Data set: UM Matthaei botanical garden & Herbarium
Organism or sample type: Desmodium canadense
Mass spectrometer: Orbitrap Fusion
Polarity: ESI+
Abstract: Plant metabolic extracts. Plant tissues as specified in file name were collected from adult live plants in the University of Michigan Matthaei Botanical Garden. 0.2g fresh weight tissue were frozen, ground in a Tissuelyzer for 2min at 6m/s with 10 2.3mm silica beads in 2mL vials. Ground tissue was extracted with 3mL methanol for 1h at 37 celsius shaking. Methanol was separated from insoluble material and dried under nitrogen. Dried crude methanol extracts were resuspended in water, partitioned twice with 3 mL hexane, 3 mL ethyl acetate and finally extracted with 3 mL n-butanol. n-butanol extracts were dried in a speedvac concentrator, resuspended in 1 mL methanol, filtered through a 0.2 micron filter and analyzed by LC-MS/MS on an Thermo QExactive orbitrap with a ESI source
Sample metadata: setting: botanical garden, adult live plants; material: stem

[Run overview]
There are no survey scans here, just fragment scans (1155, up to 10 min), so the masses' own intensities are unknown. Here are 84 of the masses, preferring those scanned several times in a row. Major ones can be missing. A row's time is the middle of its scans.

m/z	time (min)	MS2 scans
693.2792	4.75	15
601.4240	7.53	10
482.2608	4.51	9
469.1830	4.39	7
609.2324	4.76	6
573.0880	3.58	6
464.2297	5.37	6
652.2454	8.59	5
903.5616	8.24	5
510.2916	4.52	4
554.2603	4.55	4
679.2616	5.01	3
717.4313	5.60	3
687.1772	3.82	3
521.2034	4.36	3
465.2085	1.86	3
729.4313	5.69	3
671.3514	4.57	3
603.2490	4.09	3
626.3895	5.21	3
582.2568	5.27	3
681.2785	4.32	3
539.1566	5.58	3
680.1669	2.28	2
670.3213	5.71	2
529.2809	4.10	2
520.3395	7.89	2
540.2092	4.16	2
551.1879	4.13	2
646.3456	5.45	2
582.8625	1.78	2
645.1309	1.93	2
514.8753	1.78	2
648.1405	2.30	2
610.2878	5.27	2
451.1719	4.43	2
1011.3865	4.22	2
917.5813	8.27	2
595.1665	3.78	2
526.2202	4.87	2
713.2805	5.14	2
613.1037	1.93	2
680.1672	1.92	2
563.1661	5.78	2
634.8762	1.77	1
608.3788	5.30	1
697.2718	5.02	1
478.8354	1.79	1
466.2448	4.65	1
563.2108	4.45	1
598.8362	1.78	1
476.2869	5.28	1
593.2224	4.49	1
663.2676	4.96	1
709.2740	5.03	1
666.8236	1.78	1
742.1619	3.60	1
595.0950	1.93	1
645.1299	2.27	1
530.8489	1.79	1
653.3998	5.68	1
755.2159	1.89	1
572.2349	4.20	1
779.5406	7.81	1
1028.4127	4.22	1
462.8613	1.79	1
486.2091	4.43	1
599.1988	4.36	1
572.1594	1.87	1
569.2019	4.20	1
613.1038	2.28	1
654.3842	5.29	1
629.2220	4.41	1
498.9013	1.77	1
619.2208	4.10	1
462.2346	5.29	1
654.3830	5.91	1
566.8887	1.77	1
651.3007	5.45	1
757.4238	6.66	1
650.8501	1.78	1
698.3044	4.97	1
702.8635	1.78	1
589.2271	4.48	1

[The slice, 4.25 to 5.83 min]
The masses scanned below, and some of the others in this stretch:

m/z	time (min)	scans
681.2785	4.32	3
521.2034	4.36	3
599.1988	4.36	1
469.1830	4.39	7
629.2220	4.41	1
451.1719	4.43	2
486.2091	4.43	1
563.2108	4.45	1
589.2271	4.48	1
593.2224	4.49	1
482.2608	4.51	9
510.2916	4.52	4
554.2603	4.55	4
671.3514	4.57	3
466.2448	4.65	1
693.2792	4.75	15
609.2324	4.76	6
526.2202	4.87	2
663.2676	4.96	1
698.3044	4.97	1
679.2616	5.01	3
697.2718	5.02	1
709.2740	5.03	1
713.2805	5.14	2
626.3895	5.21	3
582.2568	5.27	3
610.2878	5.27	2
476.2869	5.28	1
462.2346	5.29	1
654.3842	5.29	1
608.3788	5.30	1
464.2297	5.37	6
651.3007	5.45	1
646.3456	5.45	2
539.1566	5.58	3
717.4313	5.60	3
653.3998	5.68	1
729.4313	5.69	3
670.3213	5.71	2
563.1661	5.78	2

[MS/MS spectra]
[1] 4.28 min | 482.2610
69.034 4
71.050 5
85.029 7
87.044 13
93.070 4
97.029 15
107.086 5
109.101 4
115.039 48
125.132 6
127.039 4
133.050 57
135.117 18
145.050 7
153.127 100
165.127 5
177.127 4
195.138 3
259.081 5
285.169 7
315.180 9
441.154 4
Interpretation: Ion C21H40NO11+, likely [M+NH4]+ of C21H36O11; structure open.
Peak assignments:
- 315.180: C16H27O6+
- 285.169: C15H25O5+
- 259.081: C11H15O7+
- 177.127: C12H17O+
- 165.127: C11H17O+
- 153.127: C10H17O+
- 145.050: C6H9O4+
- 135.117: C10H15+
- 133.050: C5H9O4+
- 127.039: C6H7O3+
- 125.132: C9H17+
- 115.039: C5H7O3+
- 107.086: C8H11+
- 97.029: C5H5O2+
- 93.070: C7H9+
- 87.044: C4H7O2+
- 85.029: C4H5O2+
- 71.050: C4H7O+

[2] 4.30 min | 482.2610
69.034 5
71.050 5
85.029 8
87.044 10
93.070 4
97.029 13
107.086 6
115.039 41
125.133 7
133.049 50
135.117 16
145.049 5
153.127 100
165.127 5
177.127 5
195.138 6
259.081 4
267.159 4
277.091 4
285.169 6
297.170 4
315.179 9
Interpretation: Ion C21H40NO11+, likely [M+NH4]+ of C21H36O11; structure open.
Peak assignments:
- 315.179: C16H27O6+
- 285.169: C15H25O5+
- 195.138: C12H19O2+
- 177.127: C12H17O+
- 165.127: C11H17O+
- 153.127: C10H17O+
- 145.049: C6H9O4+
- 135.117: C10H15+
- 133.049: C5H9O4+
- 125.133: C9H17+
- 115.039: C5H7O3+
- 107.086: C8H11+
- 97.029: C5H5O2+
- 93.070: C7H9+
- 87.044: C4H7O2+
- 85.029: C4H5O2+
- 71.050: C4H7O+
- 69.034: C4H5O+

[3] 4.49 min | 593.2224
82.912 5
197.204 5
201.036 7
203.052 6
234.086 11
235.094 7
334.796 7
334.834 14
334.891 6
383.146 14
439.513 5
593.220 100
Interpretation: Ion formula C27H38NaO13+; adduct and structure open. This scan alone may not settle the call.

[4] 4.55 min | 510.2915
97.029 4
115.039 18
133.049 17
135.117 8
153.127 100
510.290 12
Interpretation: Ion formula probably C23H44NO11+.
Peak assignments:
- 510.290: C23H44NO11+ precursor
- 153.127: C10H17O+
- 135.117: C10H15+
- 133.049: C5H9O4+
- 115.039: C5H7O3+

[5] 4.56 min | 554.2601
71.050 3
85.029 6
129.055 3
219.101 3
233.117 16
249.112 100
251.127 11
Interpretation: [M+NH4]+ of C27H36O11; a weak lead is COc1cc(C2c3c(cc(OC)c(O)c3OC)CC(CO)C2COC2OC(C)C(O)C(O)C2O)ccc1O or something close to it. Class: Lignan glycosides.
Peak assignments:
- 251.127: C14H19O4+
- 249.112: C14H17O4+
- 233.117: C14H17O3+
- 85.029: C4H5O2+

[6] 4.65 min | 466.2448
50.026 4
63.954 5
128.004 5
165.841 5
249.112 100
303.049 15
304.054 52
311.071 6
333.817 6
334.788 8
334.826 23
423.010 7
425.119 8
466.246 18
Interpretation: Ion formula probably C24H36NO8+. This scan alone may not settle the call.
Peak assignments:
- 466.246: C24H36NO8+ precursor
- 249.112: C14H17O4+

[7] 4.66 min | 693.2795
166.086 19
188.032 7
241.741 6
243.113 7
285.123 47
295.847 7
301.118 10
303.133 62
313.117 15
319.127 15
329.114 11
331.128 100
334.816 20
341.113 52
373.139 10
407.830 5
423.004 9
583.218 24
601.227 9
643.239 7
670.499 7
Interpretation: Ion formula probably C35H41N4O11+. This scan alone may not settle the call.
Peak assignments:
- 643.239: C34H35N4O9+
- 373.139: C19H21N2O6+
- 341.113: C18H17N2O5+
- 331.128: C17H19N2O5+
- 329.114: C17H17N2O5+
- 319.127: C13H21NO8+•
- 313.117: C17H17N2O4+
- 303.133: C16H19N2O4+
- 301.118: C16H17N2O4+
- 285.123: C16H17N2O3+
- 243.113: C14H15N2O2+
- 166.086: C9H12NO2+

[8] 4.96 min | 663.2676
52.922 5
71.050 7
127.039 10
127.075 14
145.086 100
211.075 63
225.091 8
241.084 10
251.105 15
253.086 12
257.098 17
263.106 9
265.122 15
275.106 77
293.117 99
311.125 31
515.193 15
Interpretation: Small ions: 71.050 C4H7O+. Tentative formulas, best first: C24H48NaO19+ 0.14.

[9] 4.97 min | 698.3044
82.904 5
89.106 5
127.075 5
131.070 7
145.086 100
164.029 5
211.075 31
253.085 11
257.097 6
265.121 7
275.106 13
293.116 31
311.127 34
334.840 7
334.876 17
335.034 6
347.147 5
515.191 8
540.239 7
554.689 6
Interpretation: Ion formula probably C33H48NO15+. This scan alone may not settle the call.
Peak assignments:
- 311.127: C19H19O4+
- 293.116: C19H17O3+
- 275.106: C19H15O2+
- 257.097: C19H13O+
- 253.085: C16H13O3+
- 211.075: C14H11O2+
- 145.086: C7H13O3+
- 131.070: C6H11O3+
- 127.075: C7H11O2+

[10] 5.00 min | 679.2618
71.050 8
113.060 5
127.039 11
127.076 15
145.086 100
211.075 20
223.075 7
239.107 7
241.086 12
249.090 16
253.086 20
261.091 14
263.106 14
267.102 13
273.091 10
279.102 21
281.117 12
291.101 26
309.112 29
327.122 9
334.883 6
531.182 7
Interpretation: Ion formula probably C33H43O15+. Another ion of the same compound would help confirm this.
Peak assignments:
- 327.122: C19H19O5+
- 309.112: C19H17O4+
- 291.101: C19H15O3+
- 281.117: C18H17O3+
- 279.102: C18H15O3+
- 273.091: C19H13O2+
- 267.102: C17H15O3+
- 263.106: C18H15O2+
- 261.091: C18H13O2+
- 253.086: C16H13O3+
- 249.090: C17H13O2+
- 241.086: C15H13O3+
- 239.107: C16H15O2+
- 223.075: C15H11O2+
- 211.075: C14H11O2+
- 145.086: C7H13O3+
- 127.076: C7H11O2+
- 127.039: C6H7O3+
- 113.060: C6H9O2+
- 71.050: C4H7O+

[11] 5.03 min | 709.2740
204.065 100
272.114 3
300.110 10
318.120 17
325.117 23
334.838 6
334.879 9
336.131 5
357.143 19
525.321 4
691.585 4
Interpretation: Ion formula probably C35H41N4O12+.
Peak assignments:
- 357.143: C19H21N2O5+
- 325.117: C18H17N2O4+
- 318.120: C13H20NO8+
- 204.065: C11H10NO3+
Candidates for C35H40N4O12 [M+H]+, with the chance of each:
- COC(=O)C1C(=O)c2c([nH]c(Cc3[nH]c(C=O)c(C)c3CCO)c2C)C1c1[nH]c(CC2NC(=O)C(C(O)CO)=C2C(=O)O)c(C)c1CCC(=O)O (in silico) (12%)
- none of these (88%)

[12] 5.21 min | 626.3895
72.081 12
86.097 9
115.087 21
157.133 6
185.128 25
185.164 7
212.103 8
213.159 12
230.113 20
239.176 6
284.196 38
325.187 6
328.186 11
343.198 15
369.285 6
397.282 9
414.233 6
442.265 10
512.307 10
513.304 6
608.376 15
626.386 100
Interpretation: Small ions: 115.087 C5H11N2O+, 86.097 C5H12N+, 72.081 C4H10N+. Often a marker: 86.097 (leucine or isoleucine immonium); isomers are possible.

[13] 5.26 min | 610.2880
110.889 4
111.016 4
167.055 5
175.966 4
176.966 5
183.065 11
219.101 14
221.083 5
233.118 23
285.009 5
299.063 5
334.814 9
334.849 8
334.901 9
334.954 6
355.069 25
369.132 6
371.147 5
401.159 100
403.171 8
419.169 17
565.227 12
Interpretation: Ion formula probably C30H44NO12+. This scan alone may not settle the call.
Peak assignments:
- 565.227: C28H37O12+
- 419.169: C22H27O8+
- 401.159: C22H25O7+
- 299.063: C9H15O11+
- 285.009: C7H9O12+
- 233.118: C14H17O3+
- 219.101: C13H15O3+
- 183.065: C9H11O4+
- 176.966: C4HO8+
- 167.055: C5H11O6+

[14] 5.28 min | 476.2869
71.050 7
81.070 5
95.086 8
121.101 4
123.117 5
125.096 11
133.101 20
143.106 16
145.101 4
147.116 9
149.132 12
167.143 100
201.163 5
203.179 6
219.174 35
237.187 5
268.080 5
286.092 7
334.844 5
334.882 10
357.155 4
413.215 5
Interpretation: Small ions: 149.132 C11H17+, 147.116 C11H15+, 133.101 C10H13+, 95.086 C7H11+, 71.050 C4H7O+. Tentative formulas, best first: C23H42NO9+ 0.24.

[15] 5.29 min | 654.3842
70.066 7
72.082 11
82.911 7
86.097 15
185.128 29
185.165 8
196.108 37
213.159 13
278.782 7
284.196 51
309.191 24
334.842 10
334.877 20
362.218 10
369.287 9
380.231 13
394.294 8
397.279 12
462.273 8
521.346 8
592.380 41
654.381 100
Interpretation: Small ions: 86.097 C5H12N+, 72.082 C4H10N+, 70.066 C4H8N+. Often a marker: 86.097 (leucine or isoleucine immonium); isomers are possible.

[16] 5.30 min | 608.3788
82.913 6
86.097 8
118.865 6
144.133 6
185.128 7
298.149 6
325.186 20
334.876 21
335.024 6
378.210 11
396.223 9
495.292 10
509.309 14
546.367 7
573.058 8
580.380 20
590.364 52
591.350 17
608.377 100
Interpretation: Ion formula probably C33H54NO9+. Another ion of the same compound would help confirm this.

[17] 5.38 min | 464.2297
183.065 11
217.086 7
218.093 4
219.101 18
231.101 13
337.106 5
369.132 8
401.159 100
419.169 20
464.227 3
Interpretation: Tentative formulas, best first: C24H34NO8+ 0.15.

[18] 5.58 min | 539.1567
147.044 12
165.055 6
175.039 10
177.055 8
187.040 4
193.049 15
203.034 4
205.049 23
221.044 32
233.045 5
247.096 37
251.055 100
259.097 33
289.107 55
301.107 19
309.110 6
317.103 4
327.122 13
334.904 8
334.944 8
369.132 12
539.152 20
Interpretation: Tentative formulas, best first: C28H27O11+ 0.20.

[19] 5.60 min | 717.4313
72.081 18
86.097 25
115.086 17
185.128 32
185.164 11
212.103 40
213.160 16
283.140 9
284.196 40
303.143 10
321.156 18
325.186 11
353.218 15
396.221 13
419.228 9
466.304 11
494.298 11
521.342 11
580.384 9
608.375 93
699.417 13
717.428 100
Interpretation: Small ions: 115.086 C5H11N2O+, 86.097 C5H12N+, 72.081 C4H10N+. Often a marker: 86.097 (leucine or isoleucine immonium); isomers are possible. Tentative formulas, best first: C34H61N4O12+ 0.09.

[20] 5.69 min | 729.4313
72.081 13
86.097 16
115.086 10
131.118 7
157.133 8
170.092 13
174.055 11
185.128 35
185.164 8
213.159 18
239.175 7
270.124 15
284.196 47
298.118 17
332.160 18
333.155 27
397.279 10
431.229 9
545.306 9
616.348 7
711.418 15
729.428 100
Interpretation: Small ions: 170.092 C7H12N3O2+, 115.086 C5H11N2O+, 86.097 C5H12N+, 72.081 C4H10N+. Often a marker: 86.097 (leucine or isoleucine immonium); isomers are possible. Tentative formulas, best first: C35H61N4O12+ 0.11.

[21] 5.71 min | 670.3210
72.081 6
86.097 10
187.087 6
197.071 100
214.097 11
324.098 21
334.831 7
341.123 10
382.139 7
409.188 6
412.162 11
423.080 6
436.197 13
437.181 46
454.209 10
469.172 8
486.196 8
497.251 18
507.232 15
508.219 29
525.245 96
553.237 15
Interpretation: Small ions: 86.097 C5H12N+, 72.081 C4H10N+.

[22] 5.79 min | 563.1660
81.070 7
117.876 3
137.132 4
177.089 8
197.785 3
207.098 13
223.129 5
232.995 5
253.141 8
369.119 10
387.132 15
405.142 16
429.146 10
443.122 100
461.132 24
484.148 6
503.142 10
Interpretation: Losses from the precursor: C6H8O6 to 387.132. Small ions: 81.070 C6H9+.

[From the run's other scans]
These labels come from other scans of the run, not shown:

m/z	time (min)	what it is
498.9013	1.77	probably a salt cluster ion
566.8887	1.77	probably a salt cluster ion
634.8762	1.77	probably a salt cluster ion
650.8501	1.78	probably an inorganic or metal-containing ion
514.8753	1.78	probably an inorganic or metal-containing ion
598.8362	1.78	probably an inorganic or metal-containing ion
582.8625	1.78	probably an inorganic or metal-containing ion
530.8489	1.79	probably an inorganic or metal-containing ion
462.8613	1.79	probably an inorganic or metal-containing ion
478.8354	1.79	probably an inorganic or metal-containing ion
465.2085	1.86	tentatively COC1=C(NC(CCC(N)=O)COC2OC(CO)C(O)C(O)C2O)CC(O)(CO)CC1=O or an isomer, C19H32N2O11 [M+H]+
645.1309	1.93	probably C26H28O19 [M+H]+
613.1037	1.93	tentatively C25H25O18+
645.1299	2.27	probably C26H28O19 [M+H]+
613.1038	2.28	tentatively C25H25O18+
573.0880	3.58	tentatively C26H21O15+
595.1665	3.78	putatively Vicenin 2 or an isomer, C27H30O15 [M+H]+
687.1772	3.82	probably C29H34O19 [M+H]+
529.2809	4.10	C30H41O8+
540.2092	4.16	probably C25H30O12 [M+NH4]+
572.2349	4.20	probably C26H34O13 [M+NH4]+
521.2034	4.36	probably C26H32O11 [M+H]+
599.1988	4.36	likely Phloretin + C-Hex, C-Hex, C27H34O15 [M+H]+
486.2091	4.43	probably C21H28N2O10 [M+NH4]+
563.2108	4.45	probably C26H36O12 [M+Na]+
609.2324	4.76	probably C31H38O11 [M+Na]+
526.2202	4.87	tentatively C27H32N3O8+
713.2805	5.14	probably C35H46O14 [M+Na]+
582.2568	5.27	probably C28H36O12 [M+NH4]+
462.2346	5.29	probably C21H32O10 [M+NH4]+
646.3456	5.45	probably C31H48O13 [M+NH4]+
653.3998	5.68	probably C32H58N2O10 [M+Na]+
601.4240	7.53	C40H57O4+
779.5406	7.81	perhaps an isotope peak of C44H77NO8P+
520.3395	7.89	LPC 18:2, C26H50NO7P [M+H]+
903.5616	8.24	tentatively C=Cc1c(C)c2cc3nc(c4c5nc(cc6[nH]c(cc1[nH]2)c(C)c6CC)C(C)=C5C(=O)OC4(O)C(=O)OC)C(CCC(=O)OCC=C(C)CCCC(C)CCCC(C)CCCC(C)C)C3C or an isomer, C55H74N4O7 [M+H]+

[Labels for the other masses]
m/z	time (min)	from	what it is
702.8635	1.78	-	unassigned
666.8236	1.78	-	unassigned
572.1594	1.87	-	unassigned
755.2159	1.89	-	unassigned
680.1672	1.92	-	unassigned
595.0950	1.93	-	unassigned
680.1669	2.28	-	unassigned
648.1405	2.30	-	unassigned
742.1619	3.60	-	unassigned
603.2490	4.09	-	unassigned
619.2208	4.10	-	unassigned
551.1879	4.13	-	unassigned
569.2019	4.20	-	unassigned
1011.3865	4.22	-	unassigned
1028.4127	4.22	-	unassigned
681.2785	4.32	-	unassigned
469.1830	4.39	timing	probably [M+H]+ of the molecule that gives 486.2091 (C21H28N2O10)
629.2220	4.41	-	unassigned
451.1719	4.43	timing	probably [M+H-H2O]+ of the molecule that gives 486.2091 (C21H28N2O10)
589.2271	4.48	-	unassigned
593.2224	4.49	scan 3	probably C27H38NaO13+
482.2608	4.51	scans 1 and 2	probably C21H36O11 [M+NH4]+
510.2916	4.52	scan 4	tentatively C23H44NO11+
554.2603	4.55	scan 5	tentatively COc1cc(C2c3c(cc(OC)c(O)c3OC)CC(CO)C2COC2OC(C)C(O)C(O)C2O)ccc1O or an isomer, C27H36O11 [M+NH4]+
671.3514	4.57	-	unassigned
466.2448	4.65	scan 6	tentatively C24H36NO8+
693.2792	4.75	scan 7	tentatively C35H41N4O11+
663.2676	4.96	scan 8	unassigned
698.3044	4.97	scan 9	tentatively C33H48NO15+
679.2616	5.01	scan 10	tentatively C33H43O15+
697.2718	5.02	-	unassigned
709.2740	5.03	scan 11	tentatively C35H41N4O12+
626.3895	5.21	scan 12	unassigned
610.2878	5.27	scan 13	tentatively C30H44NO12+
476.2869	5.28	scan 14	unassigned
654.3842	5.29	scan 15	unassigned
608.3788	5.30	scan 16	tentatively C33H54NO9+
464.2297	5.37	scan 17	unassigned
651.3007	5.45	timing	probably [M+Na]+ of the molecule that gives 646.3456 (C31H48O13)
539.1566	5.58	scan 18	unassigned
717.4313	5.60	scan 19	unassigned
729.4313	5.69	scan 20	unassigned
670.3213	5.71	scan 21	unassigned
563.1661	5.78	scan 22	unassigned
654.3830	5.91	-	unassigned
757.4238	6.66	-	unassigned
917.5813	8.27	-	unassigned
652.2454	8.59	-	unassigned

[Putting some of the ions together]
- At 4.43 min, 3 masses probably come from one molecule, C21H28N2O10: 486.2091 [M+NH4]+, 469.1830 [M+H]+ and 451.1719 [M+H-H2O]+.
- At 5.45 min, 2 masses probably come from one molecule, C31H48O13: 646.3456 [M+NH4]+ and 651.3007 [M+Na]+.